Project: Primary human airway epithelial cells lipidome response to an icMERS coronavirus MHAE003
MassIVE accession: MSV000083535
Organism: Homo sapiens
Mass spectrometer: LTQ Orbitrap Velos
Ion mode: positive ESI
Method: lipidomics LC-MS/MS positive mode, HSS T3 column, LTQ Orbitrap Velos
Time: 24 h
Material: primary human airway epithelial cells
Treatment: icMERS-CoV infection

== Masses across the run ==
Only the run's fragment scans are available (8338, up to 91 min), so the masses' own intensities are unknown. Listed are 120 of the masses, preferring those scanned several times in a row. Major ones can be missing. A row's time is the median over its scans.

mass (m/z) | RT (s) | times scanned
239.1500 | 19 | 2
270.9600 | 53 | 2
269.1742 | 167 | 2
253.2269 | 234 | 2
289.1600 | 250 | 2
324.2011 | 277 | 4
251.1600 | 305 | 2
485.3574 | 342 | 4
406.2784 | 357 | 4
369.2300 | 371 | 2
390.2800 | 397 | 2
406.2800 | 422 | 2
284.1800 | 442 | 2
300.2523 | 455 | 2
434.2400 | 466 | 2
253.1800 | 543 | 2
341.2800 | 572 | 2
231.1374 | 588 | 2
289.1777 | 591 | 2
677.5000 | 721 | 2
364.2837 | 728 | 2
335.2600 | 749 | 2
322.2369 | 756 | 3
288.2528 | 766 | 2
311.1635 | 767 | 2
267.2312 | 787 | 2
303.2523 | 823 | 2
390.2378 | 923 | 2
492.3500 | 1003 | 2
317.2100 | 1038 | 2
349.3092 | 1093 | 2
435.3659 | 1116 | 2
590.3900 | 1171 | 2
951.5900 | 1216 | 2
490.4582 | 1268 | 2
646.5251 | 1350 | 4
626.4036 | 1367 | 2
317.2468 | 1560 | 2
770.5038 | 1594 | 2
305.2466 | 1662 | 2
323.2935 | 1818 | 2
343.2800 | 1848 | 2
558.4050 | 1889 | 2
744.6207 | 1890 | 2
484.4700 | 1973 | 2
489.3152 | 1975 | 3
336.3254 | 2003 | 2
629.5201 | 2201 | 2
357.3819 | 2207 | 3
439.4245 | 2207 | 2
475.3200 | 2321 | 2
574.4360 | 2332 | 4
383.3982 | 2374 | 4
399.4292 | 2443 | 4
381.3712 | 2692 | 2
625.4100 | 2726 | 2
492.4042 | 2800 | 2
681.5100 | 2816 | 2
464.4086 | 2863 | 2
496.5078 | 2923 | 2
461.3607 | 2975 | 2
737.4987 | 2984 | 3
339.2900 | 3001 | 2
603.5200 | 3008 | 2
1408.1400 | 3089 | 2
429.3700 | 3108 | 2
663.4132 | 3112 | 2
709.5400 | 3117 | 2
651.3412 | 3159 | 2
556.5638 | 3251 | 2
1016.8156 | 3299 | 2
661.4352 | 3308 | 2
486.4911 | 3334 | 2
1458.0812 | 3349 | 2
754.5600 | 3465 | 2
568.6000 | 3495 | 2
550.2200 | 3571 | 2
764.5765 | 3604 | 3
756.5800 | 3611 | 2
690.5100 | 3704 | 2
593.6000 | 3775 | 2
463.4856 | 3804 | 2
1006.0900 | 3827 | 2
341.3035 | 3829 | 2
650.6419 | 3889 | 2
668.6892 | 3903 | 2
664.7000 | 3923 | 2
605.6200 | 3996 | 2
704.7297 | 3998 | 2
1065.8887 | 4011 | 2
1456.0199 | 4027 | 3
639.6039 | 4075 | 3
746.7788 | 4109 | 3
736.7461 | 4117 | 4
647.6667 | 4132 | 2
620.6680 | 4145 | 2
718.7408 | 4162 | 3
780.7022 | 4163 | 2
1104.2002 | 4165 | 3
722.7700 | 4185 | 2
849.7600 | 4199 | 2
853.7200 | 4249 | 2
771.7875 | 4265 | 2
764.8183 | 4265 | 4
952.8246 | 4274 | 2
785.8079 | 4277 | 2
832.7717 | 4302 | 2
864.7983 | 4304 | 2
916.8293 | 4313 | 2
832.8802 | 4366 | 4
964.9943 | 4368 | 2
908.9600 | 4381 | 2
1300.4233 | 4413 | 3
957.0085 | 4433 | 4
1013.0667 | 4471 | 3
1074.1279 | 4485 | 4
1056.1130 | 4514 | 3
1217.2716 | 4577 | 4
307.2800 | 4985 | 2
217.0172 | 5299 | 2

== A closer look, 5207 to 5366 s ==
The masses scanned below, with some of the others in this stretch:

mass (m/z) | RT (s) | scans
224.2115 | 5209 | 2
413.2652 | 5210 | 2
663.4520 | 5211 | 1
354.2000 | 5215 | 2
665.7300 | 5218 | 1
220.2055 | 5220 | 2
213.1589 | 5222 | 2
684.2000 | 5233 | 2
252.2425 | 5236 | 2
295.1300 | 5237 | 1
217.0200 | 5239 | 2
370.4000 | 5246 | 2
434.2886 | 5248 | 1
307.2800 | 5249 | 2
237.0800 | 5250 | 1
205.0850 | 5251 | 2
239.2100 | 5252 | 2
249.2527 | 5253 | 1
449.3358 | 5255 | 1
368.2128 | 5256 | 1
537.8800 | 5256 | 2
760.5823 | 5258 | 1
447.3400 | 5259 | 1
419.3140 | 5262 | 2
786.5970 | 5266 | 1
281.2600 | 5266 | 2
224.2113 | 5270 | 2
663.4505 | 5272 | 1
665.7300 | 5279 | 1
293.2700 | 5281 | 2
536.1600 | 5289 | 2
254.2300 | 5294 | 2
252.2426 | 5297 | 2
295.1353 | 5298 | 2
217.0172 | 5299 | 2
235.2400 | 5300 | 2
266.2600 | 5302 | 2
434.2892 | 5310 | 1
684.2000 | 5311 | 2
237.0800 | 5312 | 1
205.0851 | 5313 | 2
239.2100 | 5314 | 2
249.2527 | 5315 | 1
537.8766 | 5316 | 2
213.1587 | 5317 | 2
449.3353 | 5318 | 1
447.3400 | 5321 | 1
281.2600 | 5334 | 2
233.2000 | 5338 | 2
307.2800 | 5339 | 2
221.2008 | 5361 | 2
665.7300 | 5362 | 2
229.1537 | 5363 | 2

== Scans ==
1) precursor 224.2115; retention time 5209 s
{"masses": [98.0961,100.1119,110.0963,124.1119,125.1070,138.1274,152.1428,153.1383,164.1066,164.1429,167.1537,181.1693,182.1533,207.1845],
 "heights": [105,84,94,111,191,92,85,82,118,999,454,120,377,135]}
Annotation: Ion C13H26N3+, likely [M+H]+ of C13H25N3; structure open. Estimated probability 0.87.
Chance of each structure for C13H25N3 [M+H]+: 0.11 CC(C)C1N2CC3(C)CN1CC(C)(C2)C3N; 0.89 none of these
Peak formulas, by exact mass: 207.1845 = C13H23N2+ loss of NH3; 181.1693 = C11H21N2+ loss of C2H5N; 167.1537 = C10H19N2+ loss of C3H7N; 164.1429 = C11H18N+ loss of C2H8N2; 153.1383 = C9H17N2+ loss of C4H9N; 152.1428 = C10H18N+ loss of C3H8N2; 138.1274 = C9H16N+ loss of C4H10N2; 125.1070 = C7H13N2+ loss of C6H13N; 124.1119 = C8H14N+; 110.0963 = C7H12N+; 100.1119 = C6H14N+; 98.0961 = C6H12N+

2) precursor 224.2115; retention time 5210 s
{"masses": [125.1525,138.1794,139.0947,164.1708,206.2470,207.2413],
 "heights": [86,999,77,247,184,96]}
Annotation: The ion is C13H26N3+. This scan alone may not settle the call. Some main peaks are unassigned, so the spectrum may be mixed.

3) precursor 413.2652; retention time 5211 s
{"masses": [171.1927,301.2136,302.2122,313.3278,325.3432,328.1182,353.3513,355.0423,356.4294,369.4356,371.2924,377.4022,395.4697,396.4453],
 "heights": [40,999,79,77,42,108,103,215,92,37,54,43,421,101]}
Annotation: Ion formula probably C24H38NaO4+. Estimated probability 0.68.

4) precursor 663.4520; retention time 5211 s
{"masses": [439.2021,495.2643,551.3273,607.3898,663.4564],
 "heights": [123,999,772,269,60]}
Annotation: [M+H]+ of C42H63O4P, probably Tris(2,4-di-tert-butylphenyl)phosphate, CC(C)(C)c1ccc(OP(=O)(Oc2ccc(C(C)(C)C)cc2C(C)(C)C)Oc2ccc(C(C)(C)C)cc2C(C)(C)C)c(C(C)(C)C)c1. Estimated probability 0.80. Class: Organic phosphoric acids and derivatives.
Chance of each structure for C42H63O4P [M+H]+: 0.80 Tris(2,4-di-tert-butylphenyl)phosphate, CC(C)(C)c1ccc(OP(=O)(Oc2ccc(C(C)(C)C)cc2C(C)(C)C)Oc2ccc(C(C)(C)C)cc2C(C)(C)C)c(C(C)(C)C)c1; 0.04 tris(3,5-ditert-butylphenyl) phosphate, CC(C)(C)c1cc(OP(=O)(Oc2cc(C(C)(C)C)cc(C(C)(C)C)c2)Oc2cc(C(C)(C)C)cc(C(C)(C)C)c2)cc(C(C)(C)C)c1; 0.16 none of these
Peak formulas, by exact mass: 663.4564 = C42H64O4P+ (precursor); 607.3898 = C38H56O4P+ loss of C4H8; 551.3273 = C34H48O4P+; 495.2643 = C30H40O4P+; 439.2021 = C26H32O4P+

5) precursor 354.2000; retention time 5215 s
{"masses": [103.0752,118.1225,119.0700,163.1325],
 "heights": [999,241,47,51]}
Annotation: Small ions: 163.1325 C8H19O3+, 118.1225 C6H16NO+. Candidate ion formulas, none certain: C17H28N3O5+, score 0.49.

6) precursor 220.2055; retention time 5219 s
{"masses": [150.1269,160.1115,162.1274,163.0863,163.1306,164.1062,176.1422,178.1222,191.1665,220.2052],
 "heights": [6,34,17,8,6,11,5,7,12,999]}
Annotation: Ion formula probably C15H26N+.

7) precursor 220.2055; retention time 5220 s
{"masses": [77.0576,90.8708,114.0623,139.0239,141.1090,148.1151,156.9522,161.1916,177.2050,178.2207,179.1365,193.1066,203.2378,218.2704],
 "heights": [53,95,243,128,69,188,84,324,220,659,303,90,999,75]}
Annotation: Ion formula probably C15H26N+. This scan alone may not settle the call. Some main peaks are unassigned, so the spectrum may be mixed.

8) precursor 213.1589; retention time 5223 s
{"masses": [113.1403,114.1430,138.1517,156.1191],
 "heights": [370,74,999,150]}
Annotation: Ion formula probably C11H21N2O2+. Some main peaks are unassigned, so the spectrum may be mixed.

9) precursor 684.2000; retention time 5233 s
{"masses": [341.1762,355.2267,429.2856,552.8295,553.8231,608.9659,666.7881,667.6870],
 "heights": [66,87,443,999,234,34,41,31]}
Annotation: Reads as siloxane background ion. This scan alone may not settle the call. Estimated probability 0.93.

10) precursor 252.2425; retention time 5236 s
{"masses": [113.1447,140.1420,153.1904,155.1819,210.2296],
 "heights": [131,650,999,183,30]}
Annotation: The ion is C15H30N3+. This scan alone may not settle the call. Some main peaks are unassigned, so the spectrum may be mixed.

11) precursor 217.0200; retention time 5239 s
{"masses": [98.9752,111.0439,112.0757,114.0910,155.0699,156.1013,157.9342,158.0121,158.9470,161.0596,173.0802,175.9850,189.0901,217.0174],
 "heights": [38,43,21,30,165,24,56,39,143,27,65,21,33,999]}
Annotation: Not annotated.

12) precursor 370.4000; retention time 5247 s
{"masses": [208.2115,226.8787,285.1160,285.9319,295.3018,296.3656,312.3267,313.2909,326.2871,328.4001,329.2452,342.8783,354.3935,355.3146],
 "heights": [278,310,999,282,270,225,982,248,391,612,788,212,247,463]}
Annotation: Ion formula probably C24H52NO+. This scan alone may not settle the call. Some main peaks are unassigned, so the spectrum may be mixed.

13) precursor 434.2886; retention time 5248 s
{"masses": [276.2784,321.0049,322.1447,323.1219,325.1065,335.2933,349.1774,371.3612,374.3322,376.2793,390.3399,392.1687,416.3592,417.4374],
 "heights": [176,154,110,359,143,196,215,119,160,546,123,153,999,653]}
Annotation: Ion formula probably C25H40NO5+. Some main peaks are unassigned, so the spectrum may be mixed.

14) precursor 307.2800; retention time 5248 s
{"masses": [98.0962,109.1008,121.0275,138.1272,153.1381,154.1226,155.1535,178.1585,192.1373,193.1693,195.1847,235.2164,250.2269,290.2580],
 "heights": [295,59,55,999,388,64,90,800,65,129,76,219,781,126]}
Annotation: Small ions: 98.0962 C6H12N+.

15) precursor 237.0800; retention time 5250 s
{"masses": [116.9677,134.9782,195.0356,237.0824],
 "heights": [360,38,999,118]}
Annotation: Reads as inorganic or metal-containing ion. Estimated probability 0.93.

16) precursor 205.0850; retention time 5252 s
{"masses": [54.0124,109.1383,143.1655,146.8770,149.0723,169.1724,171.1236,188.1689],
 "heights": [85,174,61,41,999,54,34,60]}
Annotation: Ion formula probably C12H13O3+. This scan alone may not settle the call. Some main peaks are unassigned, so the spectrum may be mixed.

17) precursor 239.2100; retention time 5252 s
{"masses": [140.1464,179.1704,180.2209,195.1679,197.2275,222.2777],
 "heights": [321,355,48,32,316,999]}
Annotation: The ion is C14H27N2O+. This scan alone may not settle the call. Some main peaks are unassigned, so the spectrum may be mixed.

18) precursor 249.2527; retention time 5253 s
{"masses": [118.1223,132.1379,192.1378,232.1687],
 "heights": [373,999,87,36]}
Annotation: Small ions: 132.1379 C7H18NO+, 118.1223 C6H16NO+.

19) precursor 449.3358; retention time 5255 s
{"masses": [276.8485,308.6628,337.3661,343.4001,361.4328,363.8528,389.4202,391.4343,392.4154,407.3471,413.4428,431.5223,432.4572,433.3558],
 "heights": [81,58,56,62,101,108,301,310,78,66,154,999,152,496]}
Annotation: Ion formula probably C26H45N2O4+. This scan alone may not settle the call. Some main peaks are unassigned, so the spectrum may be mixed.

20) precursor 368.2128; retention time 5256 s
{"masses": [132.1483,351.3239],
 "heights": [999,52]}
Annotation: Small ions: 132.1483 C6H18N3+. Candidate ion formulas, none certain: C22H30N3S+, score 0.09.

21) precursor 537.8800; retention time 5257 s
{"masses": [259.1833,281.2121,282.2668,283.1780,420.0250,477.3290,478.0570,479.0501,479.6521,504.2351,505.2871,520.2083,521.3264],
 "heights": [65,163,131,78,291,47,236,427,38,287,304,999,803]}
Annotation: Reads as inorganic or metal-containing ion. This scan alone may not settle the call. Estimated probability 0.78.

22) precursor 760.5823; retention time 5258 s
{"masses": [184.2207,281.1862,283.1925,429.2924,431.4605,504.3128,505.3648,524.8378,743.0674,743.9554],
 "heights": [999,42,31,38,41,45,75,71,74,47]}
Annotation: Ion formula probably C42H83NO8P+. Some main peaks are unassigned, so the spectrum may be mixed.

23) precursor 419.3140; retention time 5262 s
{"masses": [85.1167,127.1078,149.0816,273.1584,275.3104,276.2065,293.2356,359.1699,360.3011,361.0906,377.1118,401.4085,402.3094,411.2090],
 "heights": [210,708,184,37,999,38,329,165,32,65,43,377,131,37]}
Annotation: Ion formula probably C26H43O4+. This scan alone may not settle the call. Some main peaks are unassigned, so the spectrum may be mixed.

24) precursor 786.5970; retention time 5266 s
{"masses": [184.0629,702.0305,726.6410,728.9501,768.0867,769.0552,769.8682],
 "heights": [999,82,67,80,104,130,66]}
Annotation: Ion formula probably C44H85NO8P+. Some main peaks are unassigned, so the spectrum may be mixed.

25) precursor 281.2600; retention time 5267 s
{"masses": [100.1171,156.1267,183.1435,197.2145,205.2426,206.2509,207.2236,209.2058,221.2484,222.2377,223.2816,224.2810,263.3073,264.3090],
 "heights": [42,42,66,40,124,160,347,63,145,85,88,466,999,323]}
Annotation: Ion formula probably C17H33N2O+. This scan alone may not settle the call. Some main peaks are unassigned, so the spectrum may be mixed.

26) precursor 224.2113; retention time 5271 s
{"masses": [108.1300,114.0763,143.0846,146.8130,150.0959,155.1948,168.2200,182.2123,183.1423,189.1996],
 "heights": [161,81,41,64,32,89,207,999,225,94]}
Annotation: The ion is C13H26N3+. This scan alone may not settle the call. Some main peaks are unassigned, so the spectrum may be mixed.

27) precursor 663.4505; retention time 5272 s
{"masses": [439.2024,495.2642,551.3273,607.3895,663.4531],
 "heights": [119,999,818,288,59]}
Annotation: [M+H]+ of C42H63O4P, probably Tris(2,4-di-tert-butylphenyl)phosphate, CC(C)(C)c1ccc(OP(=O)(Oc2ccc(C(C)(C)C)cc2C(C)(C)C)Oc2ccc(C(C)(C)C)cc2C(C)(C)C)c(C(C)(C)C)c1. Estimated probability 0.80.
Chance of each structure for C42H63O4P [M+H]+: 0.80 Tris(2,4-di-tert-butylphenyl)phosphate, CC(C)(C)c1ccc(OP(=O)(Oc2ccc(C(C)(C)C)cc2C(C)(C)C)Oc2ccc(C(C)(C)C)cc2C(C)(C)C)c(C(C)(C)C)c1; 0.04 tris(3,5-ditert-butylphenyl) phosphate, CC(C)(C)c1cc(OP(=O)(Oc2cc(C(C)(C)C)cc(C(C)(C)C)c2)Oc2cc(C(C)(C)C)cc(C(C)(C)C)c2)cc(C(C)(C)C)c1; 0.16 none of these
Peak formulas, by exact mass: 663.4531 = C42H64O4P+ (precursor); 607.3895 = C38H56O4P+ loss of C4H8; 551.3273 = C34H48O4P+; 495.2642 = C30H40O4P+; 439.2024 = C26H32O4P+

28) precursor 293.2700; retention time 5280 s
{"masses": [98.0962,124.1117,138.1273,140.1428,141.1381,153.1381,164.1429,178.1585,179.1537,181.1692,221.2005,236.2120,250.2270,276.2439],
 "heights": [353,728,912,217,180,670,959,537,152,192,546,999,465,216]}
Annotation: Precursor loses NH3 to 276.2439. Candidate ion formulas, none certain: C17H33N4+, score 0.83. Top candidate: [M+H]+ of C17H32N4. If C17H33N4+: assigned product ions: 276.2439 C17H30N3+, 250.2270 C15H28N3+, 236.2120 C14H26N3+, 221.2005 C14H25N2+, 181.1692 C11H21N2+, 179.1537 C11H19N2+, 178.1585 C12H20N+, 164.1429 C11H18N+, 153.1381 C9H17N2+, 141.1381 C8H17N2+, 140.1428 C9H18N+, 138.1273 C9H16N+, 124.1117 C8H14N+, 98.0962 C6H12N+.

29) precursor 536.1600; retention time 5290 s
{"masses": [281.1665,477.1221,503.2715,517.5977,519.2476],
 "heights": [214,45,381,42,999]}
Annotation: Reads as siloxane background ion. This scan alone may not settle the call. Estimated probability 0.93.

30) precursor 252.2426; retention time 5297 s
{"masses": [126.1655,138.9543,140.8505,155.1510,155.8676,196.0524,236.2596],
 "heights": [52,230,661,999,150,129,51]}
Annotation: The ion is C15H30N3+. This scan alone may not settle the call. Some main peaks are unassigned, so the spectrum may be mixed.

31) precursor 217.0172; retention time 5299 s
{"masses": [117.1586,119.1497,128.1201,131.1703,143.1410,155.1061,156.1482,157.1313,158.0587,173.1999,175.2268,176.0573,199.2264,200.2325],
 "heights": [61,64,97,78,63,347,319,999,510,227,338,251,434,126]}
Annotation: No annotation.

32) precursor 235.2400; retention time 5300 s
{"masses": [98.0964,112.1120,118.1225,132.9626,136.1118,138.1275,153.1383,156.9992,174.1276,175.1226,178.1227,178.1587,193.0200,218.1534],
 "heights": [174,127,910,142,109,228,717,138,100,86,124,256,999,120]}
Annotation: Possibly a dimer of the ion at 118.1225.

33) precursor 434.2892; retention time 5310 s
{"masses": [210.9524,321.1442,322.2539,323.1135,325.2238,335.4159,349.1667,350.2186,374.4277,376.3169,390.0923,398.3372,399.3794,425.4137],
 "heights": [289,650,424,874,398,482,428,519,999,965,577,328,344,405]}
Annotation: Ion formula probably C25H40NO5+. Some main peaks are unassigned, so the spectrum may be mixed.

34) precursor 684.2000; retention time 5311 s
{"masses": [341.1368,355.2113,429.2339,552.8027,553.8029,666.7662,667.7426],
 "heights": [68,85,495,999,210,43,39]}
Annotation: Reads as siloxane background ion. This scan alone may not settle the call. Estimated probability 0.93.

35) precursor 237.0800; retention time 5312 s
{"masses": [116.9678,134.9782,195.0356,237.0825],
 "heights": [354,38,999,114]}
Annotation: Reads as inorganic or metal-containing ion. Estimated probability 0.93.

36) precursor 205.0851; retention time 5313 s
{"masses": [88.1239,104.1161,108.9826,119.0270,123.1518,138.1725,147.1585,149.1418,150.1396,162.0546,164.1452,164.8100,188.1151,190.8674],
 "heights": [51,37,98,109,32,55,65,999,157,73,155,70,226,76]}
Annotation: Ion formula probably C12H13O3+. This scan alone may not settle the call. Some main peaks are unassigned, so the spectrum may be mixed.

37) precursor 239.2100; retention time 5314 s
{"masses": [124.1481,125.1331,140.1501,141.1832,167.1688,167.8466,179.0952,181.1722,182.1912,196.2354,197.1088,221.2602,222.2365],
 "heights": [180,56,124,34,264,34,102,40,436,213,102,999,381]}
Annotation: The ion is C14H27N2O+. This scan alone may not settle the call. Some main peaks are unassigned, so the spectrum may be mixed.

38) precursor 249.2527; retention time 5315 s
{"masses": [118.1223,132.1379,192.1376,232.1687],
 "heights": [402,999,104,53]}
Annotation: Small ions: 132.1379 C7H18NO+, 118.1223 C6H16NO+.

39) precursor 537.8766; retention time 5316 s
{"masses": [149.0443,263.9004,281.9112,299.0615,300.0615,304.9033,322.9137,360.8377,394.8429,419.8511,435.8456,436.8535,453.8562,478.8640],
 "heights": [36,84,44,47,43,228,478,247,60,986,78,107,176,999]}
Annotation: Reads as inorganic or metal-containing ion. Estimated probability 0.80.

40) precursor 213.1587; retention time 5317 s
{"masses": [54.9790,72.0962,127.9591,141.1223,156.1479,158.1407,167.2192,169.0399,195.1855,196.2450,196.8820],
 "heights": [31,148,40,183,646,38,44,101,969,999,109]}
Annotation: The ion is C11H21N2O2+. This scan alone may not settle the call. Some main peaks are unassigned, so the spectrum may be mixed.

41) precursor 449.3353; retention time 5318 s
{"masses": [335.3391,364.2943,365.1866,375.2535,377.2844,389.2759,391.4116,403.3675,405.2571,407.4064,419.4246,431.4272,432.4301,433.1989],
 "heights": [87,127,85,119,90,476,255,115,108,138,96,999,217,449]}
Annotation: Ion formula probably C26H45N2O4+. This scan alone may not settle the call. Some main peaks are unassigned, so the spectrum may be mixed.

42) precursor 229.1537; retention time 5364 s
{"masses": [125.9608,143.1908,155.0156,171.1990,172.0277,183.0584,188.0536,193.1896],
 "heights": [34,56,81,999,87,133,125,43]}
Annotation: The ion is C11H21N2O3+. This scan alone may not settle the call. Some main peaks are unassigned, so the spectrum may be mixed.

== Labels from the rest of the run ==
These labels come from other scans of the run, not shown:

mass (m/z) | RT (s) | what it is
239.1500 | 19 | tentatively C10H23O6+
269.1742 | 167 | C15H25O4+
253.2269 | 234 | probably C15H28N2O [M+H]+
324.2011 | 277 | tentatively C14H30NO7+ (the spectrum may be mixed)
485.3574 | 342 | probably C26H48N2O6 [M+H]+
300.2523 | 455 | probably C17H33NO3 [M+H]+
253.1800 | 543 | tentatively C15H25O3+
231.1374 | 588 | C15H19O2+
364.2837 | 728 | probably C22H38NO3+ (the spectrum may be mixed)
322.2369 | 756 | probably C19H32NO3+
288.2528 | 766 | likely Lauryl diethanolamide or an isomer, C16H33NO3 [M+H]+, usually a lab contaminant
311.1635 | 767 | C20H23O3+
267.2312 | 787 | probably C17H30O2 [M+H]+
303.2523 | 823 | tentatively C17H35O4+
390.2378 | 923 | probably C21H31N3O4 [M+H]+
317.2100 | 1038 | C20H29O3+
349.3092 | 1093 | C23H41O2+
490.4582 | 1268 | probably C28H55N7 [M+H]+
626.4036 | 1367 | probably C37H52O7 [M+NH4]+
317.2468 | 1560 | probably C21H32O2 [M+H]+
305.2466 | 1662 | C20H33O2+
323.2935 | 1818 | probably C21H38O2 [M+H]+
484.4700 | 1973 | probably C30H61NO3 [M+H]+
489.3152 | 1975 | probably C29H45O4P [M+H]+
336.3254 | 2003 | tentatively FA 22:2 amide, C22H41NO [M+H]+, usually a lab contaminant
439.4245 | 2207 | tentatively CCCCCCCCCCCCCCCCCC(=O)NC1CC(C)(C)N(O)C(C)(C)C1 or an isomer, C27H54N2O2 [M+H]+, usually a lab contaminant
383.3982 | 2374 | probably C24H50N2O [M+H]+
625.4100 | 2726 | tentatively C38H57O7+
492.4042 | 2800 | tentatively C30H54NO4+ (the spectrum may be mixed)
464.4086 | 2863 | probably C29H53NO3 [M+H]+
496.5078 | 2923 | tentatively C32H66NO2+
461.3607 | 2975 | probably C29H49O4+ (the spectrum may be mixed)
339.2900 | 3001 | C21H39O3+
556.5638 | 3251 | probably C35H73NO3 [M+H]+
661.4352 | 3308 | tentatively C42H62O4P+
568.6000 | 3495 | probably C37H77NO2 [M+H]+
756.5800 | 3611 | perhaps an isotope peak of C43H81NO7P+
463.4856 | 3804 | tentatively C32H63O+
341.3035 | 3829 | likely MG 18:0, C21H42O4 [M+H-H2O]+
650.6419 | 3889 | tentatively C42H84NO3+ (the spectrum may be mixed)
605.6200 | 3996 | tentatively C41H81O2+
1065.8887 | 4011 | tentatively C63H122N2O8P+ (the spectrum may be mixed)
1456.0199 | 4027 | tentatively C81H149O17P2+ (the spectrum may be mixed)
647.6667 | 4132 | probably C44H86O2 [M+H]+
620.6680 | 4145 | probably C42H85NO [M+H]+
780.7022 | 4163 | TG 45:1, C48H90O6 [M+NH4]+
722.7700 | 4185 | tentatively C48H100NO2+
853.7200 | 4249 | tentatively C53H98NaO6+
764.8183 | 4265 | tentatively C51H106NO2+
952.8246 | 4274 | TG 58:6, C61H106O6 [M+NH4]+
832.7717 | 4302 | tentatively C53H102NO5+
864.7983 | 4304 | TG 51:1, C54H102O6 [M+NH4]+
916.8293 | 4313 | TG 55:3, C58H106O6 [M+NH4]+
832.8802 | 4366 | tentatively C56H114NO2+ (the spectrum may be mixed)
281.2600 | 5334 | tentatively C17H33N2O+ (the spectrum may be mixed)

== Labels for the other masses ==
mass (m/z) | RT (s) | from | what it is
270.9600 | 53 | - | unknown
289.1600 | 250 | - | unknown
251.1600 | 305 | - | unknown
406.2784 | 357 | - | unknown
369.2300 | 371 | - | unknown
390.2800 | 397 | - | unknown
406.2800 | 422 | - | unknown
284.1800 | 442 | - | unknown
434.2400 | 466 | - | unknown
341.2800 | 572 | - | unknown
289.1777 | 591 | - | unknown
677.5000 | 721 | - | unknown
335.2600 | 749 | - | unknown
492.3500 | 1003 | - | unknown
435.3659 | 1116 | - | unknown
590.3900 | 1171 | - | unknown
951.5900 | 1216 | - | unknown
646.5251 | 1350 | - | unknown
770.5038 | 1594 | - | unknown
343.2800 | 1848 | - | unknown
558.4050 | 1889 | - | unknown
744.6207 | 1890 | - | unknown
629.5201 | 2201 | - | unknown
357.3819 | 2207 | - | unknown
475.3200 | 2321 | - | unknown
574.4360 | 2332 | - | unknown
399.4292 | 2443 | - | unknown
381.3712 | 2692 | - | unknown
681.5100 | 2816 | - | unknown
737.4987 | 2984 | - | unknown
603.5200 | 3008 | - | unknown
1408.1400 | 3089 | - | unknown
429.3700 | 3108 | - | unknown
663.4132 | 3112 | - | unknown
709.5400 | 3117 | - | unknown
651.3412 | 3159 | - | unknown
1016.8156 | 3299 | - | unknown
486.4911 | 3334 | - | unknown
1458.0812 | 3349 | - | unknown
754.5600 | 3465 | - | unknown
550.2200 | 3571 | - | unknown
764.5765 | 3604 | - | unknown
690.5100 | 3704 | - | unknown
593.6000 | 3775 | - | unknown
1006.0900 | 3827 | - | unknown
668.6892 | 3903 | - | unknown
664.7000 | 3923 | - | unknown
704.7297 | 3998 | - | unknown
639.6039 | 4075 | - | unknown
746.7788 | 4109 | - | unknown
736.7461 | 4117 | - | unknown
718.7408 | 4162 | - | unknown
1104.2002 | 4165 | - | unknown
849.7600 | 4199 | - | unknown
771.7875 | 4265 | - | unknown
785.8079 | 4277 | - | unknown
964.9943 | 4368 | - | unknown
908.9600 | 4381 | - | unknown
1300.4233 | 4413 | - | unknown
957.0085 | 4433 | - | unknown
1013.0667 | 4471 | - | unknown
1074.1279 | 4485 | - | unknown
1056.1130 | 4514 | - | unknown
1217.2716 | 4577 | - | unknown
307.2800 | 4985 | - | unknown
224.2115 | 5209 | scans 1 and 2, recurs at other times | probably C13H25N3 [M+H]+ (perhaps background, or a peak's tail)
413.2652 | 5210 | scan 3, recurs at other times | tentatively C24H38NaO4+ (perhaps background, or a peak's tail)
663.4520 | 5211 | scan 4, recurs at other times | likely Tris(2,4-di-tert-butylphenyl)phosphate, C42H63O4P [M+H]+, usually a lab contaminant (perhaps background, or a peak's tail)
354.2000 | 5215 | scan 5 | unknown
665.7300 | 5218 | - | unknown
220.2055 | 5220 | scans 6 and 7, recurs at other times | tentatively C15H26N+ (perhaps background, or a peak's tail)
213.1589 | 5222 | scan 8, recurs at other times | tentatively C11H21N2O2+ (the spectrum may be mixed) (perhaps background, or a peak's tail)
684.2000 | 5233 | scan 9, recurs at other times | probably a siloxane background ion (perhaps background, or a peak's tail)
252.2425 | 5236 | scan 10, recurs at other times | probably C15H30N3+ (the spectrum may be mixed) (perhaps background, or a peak's tail)
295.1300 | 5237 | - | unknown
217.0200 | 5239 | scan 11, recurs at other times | unknown (perhaps background, or a peak's tail)
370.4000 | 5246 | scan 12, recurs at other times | tentatively C24H52NO+ (the spectrum may be mixed) (perhaps background, or a peak's tail)
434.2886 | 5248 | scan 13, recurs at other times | tentatively C25H40NO5+ (the spectrum may be mixed) (perhaps background, or a peak's tail)
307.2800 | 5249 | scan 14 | unknown
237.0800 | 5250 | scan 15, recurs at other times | probably an inorganic or metal-containing ion (perhaps background, or a peak's tail)
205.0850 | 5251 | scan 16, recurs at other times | tentatively C12H13O3+ (the spectrum may be mixed) (perhaps background, or a peak's tail)
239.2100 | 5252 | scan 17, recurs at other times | probably C14H27N2O+ (the spectrum may be mixed) (perhaps background, or a peak's tail)
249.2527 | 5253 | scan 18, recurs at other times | unknown (perhaps background, or a peak's tail)
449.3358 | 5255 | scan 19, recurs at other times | tentatively C26H45N2O4+ (the spectrum may be mixed) (perhaps background, or a peak's tail)
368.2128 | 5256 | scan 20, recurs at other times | unknown (perhaps background, or a peak's tail)
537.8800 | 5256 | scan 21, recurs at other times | probably an inorganic or metal-containing ion (perhaps background, or a peak's tail)
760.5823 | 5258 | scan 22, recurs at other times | tentatively C42H83NO8P+ (the spectrum may be mixed) (perhaps background, or a peak's tail)
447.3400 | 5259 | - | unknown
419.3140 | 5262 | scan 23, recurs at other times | tentatively C26H43O4+ (the spectrum may be mixed) (perhaps background, or a peak's tail)
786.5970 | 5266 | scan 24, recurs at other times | tentatively C44H85NO8P+ (the spectrum may be mixed) (perhaps background, or a peak's tail)
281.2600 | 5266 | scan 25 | tentatively C17H33N2O+ (the spectrum may be mixed)
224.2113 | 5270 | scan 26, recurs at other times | probably C13H26N3+ (the spectrum may be mixed) (perhaps background, or a peak's tail)
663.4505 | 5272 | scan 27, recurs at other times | likely Tris(2,4-di-tert-butylphenyl)phosphate, C42H63O4P [M+H]+, usually a lab contaminant (perhaps background, or a peak's tail)
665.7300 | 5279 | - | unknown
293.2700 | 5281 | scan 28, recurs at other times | unknown (perhaps background, or a peak's tail)
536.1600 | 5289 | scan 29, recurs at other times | probably a siloxane background ion (perhaps background, or a peak's tail)
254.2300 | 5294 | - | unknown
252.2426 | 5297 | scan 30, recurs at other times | probably C15H30N3+ (the spectrum may be mixed) (perhaps background, or a peak's tail)
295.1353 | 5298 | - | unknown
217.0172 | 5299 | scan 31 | unknown
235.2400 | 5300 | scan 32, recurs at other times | unknown (perhaps background, or a peak's tail)
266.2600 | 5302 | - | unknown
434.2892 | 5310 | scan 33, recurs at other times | tentatively C25H40NO5+ (the spectrum may be mixed) (perhaps background, or a peak's tail)
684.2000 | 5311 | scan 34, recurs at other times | probably a siloxane background ion (perhaps background, or a peak's tail)
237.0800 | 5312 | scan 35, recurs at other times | probably an inorganic or metal-containing ion (perhaps background, or a peak's tail)
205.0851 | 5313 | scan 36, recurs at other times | tentatively C12H13O3+ (the spectrum may be mixed) (perhaps background, or a peak's tail)
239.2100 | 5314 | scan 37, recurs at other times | probably C14H27N2O+ (the spectrum may be mixed) (perhaps background, or a peak's tail)
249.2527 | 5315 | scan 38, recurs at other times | unknown (perhaps background, or a peak's tail)
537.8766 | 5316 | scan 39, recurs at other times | probably an inorganic or metal-containing ion (perhaps background, or a peak's tail)
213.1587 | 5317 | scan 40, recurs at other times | probably C11H21N2O2+ (the spectrum may be mixed) (perhaps background, or a peak's tail)
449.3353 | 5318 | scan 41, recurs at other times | tentatively C26H45N2O4+ (the spectrum may be mixed) (perhaps background, or a peak's tail)
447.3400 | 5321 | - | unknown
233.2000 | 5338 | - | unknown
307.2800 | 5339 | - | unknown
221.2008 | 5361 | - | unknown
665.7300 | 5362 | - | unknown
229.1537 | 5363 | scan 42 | probably C11H21N2O3+ (the spectrum may be mixed)